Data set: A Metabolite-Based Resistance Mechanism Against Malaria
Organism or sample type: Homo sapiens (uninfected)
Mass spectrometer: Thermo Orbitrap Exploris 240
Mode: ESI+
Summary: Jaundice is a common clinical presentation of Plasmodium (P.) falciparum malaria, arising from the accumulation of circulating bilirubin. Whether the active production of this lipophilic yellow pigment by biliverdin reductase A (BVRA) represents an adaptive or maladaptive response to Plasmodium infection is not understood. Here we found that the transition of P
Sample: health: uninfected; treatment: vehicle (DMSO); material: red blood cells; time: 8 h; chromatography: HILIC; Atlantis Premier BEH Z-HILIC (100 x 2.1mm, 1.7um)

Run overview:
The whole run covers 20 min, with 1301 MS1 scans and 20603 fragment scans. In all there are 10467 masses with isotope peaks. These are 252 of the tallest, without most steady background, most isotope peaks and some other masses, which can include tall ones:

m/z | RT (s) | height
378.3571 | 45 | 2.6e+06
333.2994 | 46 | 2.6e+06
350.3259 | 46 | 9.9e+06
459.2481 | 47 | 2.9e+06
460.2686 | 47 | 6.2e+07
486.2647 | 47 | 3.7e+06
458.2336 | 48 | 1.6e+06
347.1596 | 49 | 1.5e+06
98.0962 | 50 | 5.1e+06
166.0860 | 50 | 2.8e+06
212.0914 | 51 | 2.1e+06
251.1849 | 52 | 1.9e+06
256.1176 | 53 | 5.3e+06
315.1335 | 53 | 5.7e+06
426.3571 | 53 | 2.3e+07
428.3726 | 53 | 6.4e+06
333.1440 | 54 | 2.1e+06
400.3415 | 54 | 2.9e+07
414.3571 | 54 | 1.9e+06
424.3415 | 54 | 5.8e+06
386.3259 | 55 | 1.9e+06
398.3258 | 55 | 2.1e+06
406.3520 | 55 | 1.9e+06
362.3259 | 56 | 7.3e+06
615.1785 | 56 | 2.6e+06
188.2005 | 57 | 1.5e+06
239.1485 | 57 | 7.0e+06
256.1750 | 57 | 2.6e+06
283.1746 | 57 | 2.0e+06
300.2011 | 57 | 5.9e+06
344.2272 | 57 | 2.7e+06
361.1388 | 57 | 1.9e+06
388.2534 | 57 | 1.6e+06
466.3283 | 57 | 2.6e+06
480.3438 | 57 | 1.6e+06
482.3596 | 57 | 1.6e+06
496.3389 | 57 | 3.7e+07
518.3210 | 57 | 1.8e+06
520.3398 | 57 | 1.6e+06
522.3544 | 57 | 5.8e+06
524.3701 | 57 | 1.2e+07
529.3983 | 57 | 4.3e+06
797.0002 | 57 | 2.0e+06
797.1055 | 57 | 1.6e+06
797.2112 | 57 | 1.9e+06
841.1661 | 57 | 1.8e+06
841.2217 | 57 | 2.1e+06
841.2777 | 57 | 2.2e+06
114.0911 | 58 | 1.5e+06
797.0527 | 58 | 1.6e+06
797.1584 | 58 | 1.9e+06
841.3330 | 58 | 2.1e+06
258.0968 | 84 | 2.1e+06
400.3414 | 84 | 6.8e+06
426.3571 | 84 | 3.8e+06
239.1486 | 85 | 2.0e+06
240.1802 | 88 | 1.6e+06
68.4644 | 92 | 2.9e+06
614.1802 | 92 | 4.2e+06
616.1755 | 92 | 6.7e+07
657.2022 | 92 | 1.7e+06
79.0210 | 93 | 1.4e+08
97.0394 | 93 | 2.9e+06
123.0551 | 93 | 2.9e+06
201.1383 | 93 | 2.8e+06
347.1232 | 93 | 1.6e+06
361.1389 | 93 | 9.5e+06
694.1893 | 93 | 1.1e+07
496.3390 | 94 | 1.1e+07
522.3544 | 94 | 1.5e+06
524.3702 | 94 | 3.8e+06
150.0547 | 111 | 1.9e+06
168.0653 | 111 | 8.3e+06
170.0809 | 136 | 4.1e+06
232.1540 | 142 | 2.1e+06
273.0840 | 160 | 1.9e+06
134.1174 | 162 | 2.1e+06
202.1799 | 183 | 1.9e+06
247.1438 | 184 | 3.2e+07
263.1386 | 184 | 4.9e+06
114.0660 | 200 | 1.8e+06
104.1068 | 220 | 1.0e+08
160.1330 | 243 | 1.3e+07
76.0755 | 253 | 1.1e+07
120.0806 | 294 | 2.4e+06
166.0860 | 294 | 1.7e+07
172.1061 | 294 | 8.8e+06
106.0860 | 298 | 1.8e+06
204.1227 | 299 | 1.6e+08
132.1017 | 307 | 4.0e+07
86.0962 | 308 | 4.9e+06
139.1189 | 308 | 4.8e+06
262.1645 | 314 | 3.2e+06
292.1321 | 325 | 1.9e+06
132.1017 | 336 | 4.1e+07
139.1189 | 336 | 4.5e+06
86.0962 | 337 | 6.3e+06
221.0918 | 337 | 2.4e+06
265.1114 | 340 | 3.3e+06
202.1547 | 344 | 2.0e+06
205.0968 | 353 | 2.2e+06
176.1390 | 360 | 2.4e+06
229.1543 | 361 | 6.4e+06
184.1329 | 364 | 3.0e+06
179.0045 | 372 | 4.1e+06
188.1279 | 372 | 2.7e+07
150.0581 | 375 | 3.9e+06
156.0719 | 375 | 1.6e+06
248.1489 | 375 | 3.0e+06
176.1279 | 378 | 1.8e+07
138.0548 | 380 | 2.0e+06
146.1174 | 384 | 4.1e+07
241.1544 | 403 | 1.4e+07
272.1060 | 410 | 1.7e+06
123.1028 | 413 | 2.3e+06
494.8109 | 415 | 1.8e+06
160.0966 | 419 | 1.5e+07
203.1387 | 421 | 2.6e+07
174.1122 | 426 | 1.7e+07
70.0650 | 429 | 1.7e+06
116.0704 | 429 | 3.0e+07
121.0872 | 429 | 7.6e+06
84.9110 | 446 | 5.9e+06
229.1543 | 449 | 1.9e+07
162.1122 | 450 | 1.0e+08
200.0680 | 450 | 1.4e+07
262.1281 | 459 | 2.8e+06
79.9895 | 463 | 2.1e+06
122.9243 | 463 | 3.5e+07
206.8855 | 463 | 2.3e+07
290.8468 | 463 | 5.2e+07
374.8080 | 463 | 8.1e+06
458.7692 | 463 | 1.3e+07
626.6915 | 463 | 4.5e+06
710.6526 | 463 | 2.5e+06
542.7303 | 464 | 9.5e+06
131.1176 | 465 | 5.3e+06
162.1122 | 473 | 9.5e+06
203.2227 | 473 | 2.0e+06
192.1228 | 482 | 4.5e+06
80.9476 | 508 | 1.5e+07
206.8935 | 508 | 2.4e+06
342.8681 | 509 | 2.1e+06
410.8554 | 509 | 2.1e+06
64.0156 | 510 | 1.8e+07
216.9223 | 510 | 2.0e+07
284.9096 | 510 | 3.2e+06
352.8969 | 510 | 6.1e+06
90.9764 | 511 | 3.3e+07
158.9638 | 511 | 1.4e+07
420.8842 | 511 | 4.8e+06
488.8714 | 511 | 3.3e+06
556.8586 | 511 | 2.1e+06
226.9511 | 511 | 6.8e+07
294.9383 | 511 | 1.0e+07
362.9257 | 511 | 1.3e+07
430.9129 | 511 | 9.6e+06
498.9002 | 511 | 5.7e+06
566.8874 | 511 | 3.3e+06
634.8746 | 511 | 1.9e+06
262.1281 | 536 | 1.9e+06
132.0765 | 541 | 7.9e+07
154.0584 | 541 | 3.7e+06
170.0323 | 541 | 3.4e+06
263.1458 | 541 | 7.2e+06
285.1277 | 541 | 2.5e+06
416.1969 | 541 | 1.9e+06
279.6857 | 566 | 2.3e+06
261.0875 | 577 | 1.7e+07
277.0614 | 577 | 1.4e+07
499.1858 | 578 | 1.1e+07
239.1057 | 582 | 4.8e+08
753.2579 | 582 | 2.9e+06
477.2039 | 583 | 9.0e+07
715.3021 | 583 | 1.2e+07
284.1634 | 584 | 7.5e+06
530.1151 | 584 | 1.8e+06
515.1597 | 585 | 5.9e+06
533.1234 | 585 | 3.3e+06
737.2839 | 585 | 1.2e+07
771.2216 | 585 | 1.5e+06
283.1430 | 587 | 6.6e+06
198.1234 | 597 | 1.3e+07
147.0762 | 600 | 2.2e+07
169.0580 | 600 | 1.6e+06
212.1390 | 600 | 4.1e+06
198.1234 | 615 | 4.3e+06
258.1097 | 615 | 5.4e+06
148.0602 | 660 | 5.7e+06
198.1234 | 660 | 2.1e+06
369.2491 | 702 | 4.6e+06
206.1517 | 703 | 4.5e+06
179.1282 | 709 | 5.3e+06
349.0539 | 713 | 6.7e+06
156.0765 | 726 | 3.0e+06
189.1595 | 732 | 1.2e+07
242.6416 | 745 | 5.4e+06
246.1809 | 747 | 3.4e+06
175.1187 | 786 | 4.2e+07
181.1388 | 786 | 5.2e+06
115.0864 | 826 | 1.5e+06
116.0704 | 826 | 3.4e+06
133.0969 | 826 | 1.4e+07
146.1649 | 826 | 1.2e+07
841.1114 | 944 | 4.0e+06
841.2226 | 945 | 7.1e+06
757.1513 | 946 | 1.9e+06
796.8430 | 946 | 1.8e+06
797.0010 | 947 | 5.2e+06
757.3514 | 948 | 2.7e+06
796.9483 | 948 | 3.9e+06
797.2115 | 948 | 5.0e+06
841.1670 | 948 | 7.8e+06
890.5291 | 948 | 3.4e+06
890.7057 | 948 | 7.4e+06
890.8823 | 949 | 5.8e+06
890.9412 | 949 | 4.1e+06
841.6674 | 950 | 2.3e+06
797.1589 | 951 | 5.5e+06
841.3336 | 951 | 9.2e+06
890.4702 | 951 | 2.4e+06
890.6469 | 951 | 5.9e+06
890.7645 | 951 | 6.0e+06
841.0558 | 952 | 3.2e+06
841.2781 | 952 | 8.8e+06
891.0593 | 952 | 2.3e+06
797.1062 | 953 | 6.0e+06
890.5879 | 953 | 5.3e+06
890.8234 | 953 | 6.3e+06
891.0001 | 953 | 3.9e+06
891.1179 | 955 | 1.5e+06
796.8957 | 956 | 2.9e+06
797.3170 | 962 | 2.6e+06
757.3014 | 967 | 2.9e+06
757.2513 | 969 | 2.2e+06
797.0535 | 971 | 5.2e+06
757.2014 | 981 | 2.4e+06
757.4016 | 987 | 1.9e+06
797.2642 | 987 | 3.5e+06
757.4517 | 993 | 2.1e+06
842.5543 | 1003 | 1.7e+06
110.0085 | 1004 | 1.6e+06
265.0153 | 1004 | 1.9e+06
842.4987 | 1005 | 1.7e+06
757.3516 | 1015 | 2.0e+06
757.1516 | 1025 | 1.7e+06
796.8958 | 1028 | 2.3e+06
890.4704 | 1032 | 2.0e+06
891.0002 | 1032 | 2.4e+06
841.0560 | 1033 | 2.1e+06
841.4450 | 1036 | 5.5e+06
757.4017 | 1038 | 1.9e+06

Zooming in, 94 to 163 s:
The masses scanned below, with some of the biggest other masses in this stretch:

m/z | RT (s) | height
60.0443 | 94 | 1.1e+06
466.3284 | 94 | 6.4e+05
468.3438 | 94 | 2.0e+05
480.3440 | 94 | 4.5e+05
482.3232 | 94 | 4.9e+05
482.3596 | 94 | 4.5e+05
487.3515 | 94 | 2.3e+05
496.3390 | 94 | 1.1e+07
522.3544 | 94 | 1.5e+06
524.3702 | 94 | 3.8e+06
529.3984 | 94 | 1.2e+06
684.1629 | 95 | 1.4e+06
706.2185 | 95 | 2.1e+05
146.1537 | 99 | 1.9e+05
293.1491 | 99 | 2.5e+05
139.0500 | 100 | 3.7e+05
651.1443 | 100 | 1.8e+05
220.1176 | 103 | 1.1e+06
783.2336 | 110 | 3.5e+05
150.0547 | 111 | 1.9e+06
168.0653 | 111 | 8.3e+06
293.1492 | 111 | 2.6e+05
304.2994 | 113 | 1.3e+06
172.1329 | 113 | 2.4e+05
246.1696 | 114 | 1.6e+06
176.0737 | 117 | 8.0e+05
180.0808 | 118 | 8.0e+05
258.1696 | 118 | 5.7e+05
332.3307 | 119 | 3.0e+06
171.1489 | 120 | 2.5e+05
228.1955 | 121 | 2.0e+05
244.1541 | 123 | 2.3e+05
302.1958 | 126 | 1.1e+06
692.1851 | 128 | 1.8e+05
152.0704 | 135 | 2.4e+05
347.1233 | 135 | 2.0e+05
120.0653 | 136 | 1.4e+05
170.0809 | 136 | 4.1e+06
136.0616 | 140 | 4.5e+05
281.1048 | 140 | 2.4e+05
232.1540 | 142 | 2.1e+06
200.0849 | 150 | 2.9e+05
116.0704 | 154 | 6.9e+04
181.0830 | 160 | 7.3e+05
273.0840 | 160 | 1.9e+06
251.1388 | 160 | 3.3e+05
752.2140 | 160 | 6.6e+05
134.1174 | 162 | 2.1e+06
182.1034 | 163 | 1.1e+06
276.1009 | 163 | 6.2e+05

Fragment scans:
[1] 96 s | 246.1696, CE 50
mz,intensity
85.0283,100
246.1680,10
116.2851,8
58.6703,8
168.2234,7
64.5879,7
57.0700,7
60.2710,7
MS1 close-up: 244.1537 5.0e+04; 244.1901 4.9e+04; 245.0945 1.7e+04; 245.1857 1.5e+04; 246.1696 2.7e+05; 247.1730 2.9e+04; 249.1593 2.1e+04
The ion is C12H24NO4+.

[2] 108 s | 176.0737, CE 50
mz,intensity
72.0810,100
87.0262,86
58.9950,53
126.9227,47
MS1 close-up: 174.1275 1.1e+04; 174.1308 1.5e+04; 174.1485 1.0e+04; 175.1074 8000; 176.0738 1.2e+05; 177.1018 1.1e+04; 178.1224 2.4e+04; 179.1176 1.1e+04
Ion C7H14NO2S+, likely [M+H]+ of C7H13NO2S; structure open. Class: Carboxylic acids and derivatives.
Possible structures for C7H13NO2S [M+H]+ (probability): 5,6-dimethylthiomorpholine-3-carboxylic acid, CC1NC(C(=O)O)CSC1C, p=12%; 2,5,5-trimethylthiazolidine-4-carboxylic acid, CC1NC(C(=O)O)C(C)(C)S1, p=9%; 2-propyl-1,3-thiazolidine-4-carboxylic acid, CCCC1NC(C(=O)O)CS1, p=5%; 2-propan-2-yl-1,3-thiazolidine-4-carboxylic acid, CC(C)C1NC(C(=O)O)CS1, p=3%; other, p=71%

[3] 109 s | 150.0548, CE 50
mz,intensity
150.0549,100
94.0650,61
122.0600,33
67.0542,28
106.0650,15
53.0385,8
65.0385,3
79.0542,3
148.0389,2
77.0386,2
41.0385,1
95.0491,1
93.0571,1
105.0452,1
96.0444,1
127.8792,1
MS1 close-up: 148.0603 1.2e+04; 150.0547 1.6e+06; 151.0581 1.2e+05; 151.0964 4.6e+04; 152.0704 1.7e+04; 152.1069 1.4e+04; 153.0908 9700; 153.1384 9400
The ion is C8H8NO2+. Class: Pyridines and derivatives.

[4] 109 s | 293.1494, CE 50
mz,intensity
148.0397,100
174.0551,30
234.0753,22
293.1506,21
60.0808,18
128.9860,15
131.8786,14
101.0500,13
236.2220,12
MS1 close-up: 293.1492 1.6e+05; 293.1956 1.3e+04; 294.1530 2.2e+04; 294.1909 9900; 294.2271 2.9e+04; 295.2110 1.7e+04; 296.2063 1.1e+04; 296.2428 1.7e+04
The ion is C15H21N2O4+.

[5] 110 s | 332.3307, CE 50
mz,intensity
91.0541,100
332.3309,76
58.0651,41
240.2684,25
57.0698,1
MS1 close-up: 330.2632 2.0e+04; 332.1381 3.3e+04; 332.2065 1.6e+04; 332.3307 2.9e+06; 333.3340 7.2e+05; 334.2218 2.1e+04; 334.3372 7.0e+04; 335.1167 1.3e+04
[M]+ of C23H42N: Benzyl-dimethyl-tetradecylammonium, CCCCCCCCCCCCCC[N+](C)(C)Cc1ccccc1, or an isomer much like it. Class: Benzene and substituted derivatives.

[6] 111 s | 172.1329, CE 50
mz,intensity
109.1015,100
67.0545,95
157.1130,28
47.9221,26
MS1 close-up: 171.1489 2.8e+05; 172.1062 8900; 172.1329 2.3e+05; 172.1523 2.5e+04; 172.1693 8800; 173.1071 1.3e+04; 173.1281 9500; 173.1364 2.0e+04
The ion is C9H18NO2+.

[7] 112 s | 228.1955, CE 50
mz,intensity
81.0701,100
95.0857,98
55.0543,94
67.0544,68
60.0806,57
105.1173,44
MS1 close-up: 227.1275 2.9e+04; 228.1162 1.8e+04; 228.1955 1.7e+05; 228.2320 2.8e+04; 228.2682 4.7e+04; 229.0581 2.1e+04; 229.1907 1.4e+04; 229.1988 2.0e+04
The ion is C13H26NO2+.

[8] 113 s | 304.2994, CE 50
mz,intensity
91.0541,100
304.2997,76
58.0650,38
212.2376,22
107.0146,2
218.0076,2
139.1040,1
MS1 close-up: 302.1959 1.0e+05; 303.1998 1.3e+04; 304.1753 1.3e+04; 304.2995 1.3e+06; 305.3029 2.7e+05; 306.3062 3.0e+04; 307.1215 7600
The ion is C21H38N+. Class: Benzene and substituted derivatives.

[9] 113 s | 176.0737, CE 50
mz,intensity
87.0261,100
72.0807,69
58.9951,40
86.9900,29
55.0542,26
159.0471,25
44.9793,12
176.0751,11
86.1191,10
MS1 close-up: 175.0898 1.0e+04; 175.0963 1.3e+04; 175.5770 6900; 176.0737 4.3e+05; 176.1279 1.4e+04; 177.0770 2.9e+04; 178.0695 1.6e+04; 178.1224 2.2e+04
Ion C7H14NO2S+, likely [M+H]+ of C7H13NO2S; structure open. Class: Carboxylic acids and derivatives.
Possible structures for C7H13NO2S [M+H]+ (probability): 2-propyl-1,3-thiazolidine-4-carboxylic acid, CCCC1NC(C(=O)O)CS1, p=14%; 2-propan-2-yl-1,3-thiazolidine-4-carboxylic acid, CC(C)C1NC(C(=O)O)CS1, p=8%; other, p=78%

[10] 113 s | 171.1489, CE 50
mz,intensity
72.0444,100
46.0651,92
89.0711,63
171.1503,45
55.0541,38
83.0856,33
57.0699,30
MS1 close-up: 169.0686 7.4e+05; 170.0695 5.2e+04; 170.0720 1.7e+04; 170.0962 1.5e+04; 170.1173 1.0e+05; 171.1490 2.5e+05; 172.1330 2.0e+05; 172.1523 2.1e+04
[M+H]+ of C9H18N2O: 3-Cyclohexyl-1,1-dimethylurea, CN(C)C(=O)NC1CCCCC1. Class: Organic carbonic acids and derivatives.
Possible structures for C9H18N2O [M+H]+ (probability): 3-Cyclohexyl-1,1-dimethylurea, CN(C)C(=O)NC1CCCCC1, p=92%; other, p=8%

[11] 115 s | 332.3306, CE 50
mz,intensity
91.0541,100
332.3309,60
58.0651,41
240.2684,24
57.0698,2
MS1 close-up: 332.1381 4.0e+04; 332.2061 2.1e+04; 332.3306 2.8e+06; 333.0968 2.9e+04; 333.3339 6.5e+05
[M]+ of C23H42N: Benzyl-dimethyl-tetradecylammonium, CCCCCCCCCCCCCC[N+](C)(C)Cc1ccccc1, or an isomer much like it. Class: Benzene and substituted derivatives.

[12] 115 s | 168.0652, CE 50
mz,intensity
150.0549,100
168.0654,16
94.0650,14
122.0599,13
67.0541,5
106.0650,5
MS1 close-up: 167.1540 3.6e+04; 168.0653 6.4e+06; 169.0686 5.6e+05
Ion C8H10NO3+, likely [M+H]+ of C8H9NO3; structure open. Class: Pyridines and derivatives.
Possible structures for C8H9NO3 [M+H]+ (probability): Pyridoxal, Cc1ncc(CO)c(C=O)c1O, p=15%; other, p=85%

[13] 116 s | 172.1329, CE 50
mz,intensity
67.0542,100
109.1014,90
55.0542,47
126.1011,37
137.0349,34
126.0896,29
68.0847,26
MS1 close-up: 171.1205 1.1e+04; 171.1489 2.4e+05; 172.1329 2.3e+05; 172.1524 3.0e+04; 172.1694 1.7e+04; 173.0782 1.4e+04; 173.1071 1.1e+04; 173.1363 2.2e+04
The ion is C9H18NO2+.

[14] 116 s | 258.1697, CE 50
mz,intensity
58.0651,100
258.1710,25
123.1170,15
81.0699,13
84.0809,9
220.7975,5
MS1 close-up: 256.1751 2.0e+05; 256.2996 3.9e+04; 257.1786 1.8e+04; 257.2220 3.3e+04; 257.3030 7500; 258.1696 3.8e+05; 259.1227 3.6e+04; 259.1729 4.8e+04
The ion is C13H24NO4+.

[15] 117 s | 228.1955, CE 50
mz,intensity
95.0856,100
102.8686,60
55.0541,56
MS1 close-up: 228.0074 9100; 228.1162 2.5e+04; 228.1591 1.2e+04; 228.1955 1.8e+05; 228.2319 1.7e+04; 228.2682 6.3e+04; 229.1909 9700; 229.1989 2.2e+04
The ion is C13H26NO2+.

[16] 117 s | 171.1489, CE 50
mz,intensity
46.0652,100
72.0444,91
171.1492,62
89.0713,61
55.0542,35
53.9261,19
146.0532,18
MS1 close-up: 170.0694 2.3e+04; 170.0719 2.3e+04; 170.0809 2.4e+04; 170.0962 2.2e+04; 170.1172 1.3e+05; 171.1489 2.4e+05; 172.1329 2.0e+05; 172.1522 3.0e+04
[M+H]+ of C9H18N2O: 3-Cyclohexyl-1,1-dimethylurea, CN(C)C(=O)NC1CCCCC1. Class: Organic carbonic acids and derivatives.
Possible structures for C9H18N2O [M+H]+ (probability): 3-Cyclohexyl-1,1-dimethylurea, CN(C)C(=O)NC1CCCCC1, p=91%; other, p=9%

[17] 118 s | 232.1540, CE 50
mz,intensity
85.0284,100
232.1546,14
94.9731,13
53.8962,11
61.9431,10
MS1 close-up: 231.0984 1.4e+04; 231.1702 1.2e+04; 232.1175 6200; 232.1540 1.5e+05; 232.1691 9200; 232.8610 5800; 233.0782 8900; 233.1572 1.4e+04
The ion is C11H22NO4+.

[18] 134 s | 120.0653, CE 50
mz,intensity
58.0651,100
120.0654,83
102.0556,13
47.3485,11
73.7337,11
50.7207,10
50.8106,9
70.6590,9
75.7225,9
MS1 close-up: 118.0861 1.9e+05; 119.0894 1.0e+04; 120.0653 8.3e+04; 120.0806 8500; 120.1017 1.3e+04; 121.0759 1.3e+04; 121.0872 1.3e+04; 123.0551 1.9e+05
Losses from the precursor: H2O to 102.0556. Ion C4H10NO3+, likely [M+H]+ of C4H9NO3; structure open. Class: Carboxylic acids and derivatives.

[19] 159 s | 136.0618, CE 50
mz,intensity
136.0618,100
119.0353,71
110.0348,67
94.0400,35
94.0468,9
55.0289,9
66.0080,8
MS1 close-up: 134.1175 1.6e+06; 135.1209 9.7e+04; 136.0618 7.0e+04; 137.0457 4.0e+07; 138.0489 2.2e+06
Losses from the precursor: NH3 to 119.0353. Fragments with one fitting formula: 119.0353 C5H3N4+, 94.0400 C4H4N3+, 55.0289 C2H3N2+.

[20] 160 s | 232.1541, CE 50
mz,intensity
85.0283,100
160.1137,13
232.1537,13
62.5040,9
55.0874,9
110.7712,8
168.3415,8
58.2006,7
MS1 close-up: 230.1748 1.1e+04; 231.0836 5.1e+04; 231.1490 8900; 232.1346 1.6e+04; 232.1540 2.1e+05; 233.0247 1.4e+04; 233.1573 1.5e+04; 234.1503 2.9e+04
The ion is C11H22NO4+. This scan alone may not settle the call.

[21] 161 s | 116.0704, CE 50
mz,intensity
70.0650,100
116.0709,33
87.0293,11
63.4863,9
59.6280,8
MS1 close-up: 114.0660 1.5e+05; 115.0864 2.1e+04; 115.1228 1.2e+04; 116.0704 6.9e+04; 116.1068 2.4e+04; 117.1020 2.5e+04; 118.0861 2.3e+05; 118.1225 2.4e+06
Losses from the precursor: CH2O2 to 70.0650. Ion C5H10NO2+, likely [M+H]+ of C5H9NO2; structure open. Class: Carboxylic acids and derivatives. This scan alone may not settle the call.
Possible structures for C5H9NO2 [M+H]+ (probability): Proline, O=C(O)C1CCCN1, p=33%; other, p=67%

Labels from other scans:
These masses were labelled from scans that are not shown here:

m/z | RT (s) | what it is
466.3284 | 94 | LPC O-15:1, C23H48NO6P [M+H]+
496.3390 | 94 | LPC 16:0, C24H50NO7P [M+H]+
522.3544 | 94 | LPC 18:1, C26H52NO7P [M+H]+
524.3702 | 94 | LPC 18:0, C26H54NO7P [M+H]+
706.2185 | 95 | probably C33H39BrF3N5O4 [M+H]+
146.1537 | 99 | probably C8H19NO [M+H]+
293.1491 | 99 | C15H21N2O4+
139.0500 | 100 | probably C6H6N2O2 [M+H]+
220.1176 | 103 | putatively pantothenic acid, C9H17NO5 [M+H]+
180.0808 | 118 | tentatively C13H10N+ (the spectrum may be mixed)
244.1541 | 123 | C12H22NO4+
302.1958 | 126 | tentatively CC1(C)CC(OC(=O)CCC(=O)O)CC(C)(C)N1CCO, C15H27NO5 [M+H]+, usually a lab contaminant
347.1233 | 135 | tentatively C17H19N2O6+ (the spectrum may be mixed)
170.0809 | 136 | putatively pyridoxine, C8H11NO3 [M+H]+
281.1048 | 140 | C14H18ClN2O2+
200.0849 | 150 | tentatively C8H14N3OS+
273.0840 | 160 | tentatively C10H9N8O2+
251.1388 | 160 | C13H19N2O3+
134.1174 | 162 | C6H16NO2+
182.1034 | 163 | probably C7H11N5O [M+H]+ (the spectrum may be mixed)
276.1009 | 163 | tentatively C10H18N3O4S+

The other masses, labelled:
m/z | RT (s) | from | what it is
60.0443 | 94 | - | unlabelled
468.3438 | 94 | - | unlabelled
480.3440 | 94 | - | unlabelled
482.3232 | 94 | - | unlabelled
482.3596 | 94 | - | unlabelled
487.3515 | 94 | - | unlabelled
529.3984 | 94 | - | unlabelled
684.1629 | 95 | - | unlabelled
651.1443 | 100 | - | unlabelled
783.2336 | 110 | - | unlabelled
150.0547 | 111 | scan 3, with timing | probably [M+H-H2O]+ of the molecule that gives 168.0653 (C8H9NO3)
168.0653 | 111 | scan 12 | probably C8H9NO3 [M+H]+
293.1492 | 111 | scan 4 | C15H21N2O4+
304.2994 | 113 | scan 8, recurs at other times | C21H38N+ (perhaps background, or a peak's tail)
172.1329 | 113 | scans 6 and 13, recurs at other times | C9H18NO2+ (perhaps background, or a peak's tail)
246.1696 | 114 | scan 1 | C12H24NO4+
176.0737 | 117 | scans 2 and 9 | probably C7H13NO2S [M+H]+
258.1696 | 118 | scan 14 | C13H24NO4+
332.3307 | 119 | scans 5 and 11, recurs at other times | Benzyl-dimethyl-tetradecylammonium or an isomer, C23H42N [M]+, usually a lab contaminant (perhaps background, or a peak's tail)
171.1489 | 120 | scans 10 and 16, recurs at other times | 3-Cyclohexyl-1,1-dimethylurea, C9H18N2O [M+H]+ (perhaps background, or a peak's tail)
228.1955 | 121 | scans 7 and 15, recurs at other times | C13H26NO2+ (perhaps background, or a peak's tail)
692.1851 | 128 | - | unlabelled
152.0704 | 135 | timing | probably [M+H-H2O]+ of the molecule that gives 170.0809 (putatively pyridoxine)
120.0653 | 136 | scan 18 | probably C4H9NO3 [M+H]+
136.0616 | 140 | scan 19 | unlabelled
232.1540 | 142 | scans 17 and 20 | C11H22NO4+
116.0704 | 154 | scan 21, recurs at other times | probably C5H9NO2 [M+H]+ (perhaps background, or a peak's tail)
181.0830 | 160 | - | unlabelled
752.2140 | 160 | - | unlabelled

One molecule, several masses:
- At 111 s, 2 masses probably come from one molecule, C8H9NO3: 168.0653 [M+H]+ and 150.0547 [M+H-H2O]+.
- At 136 s, 2 masses probably come from one molecule, putatively pyridoxine (C8H11NO3): 170.0809 [M+H]+ and 152.0704 [M+H-H2O]+.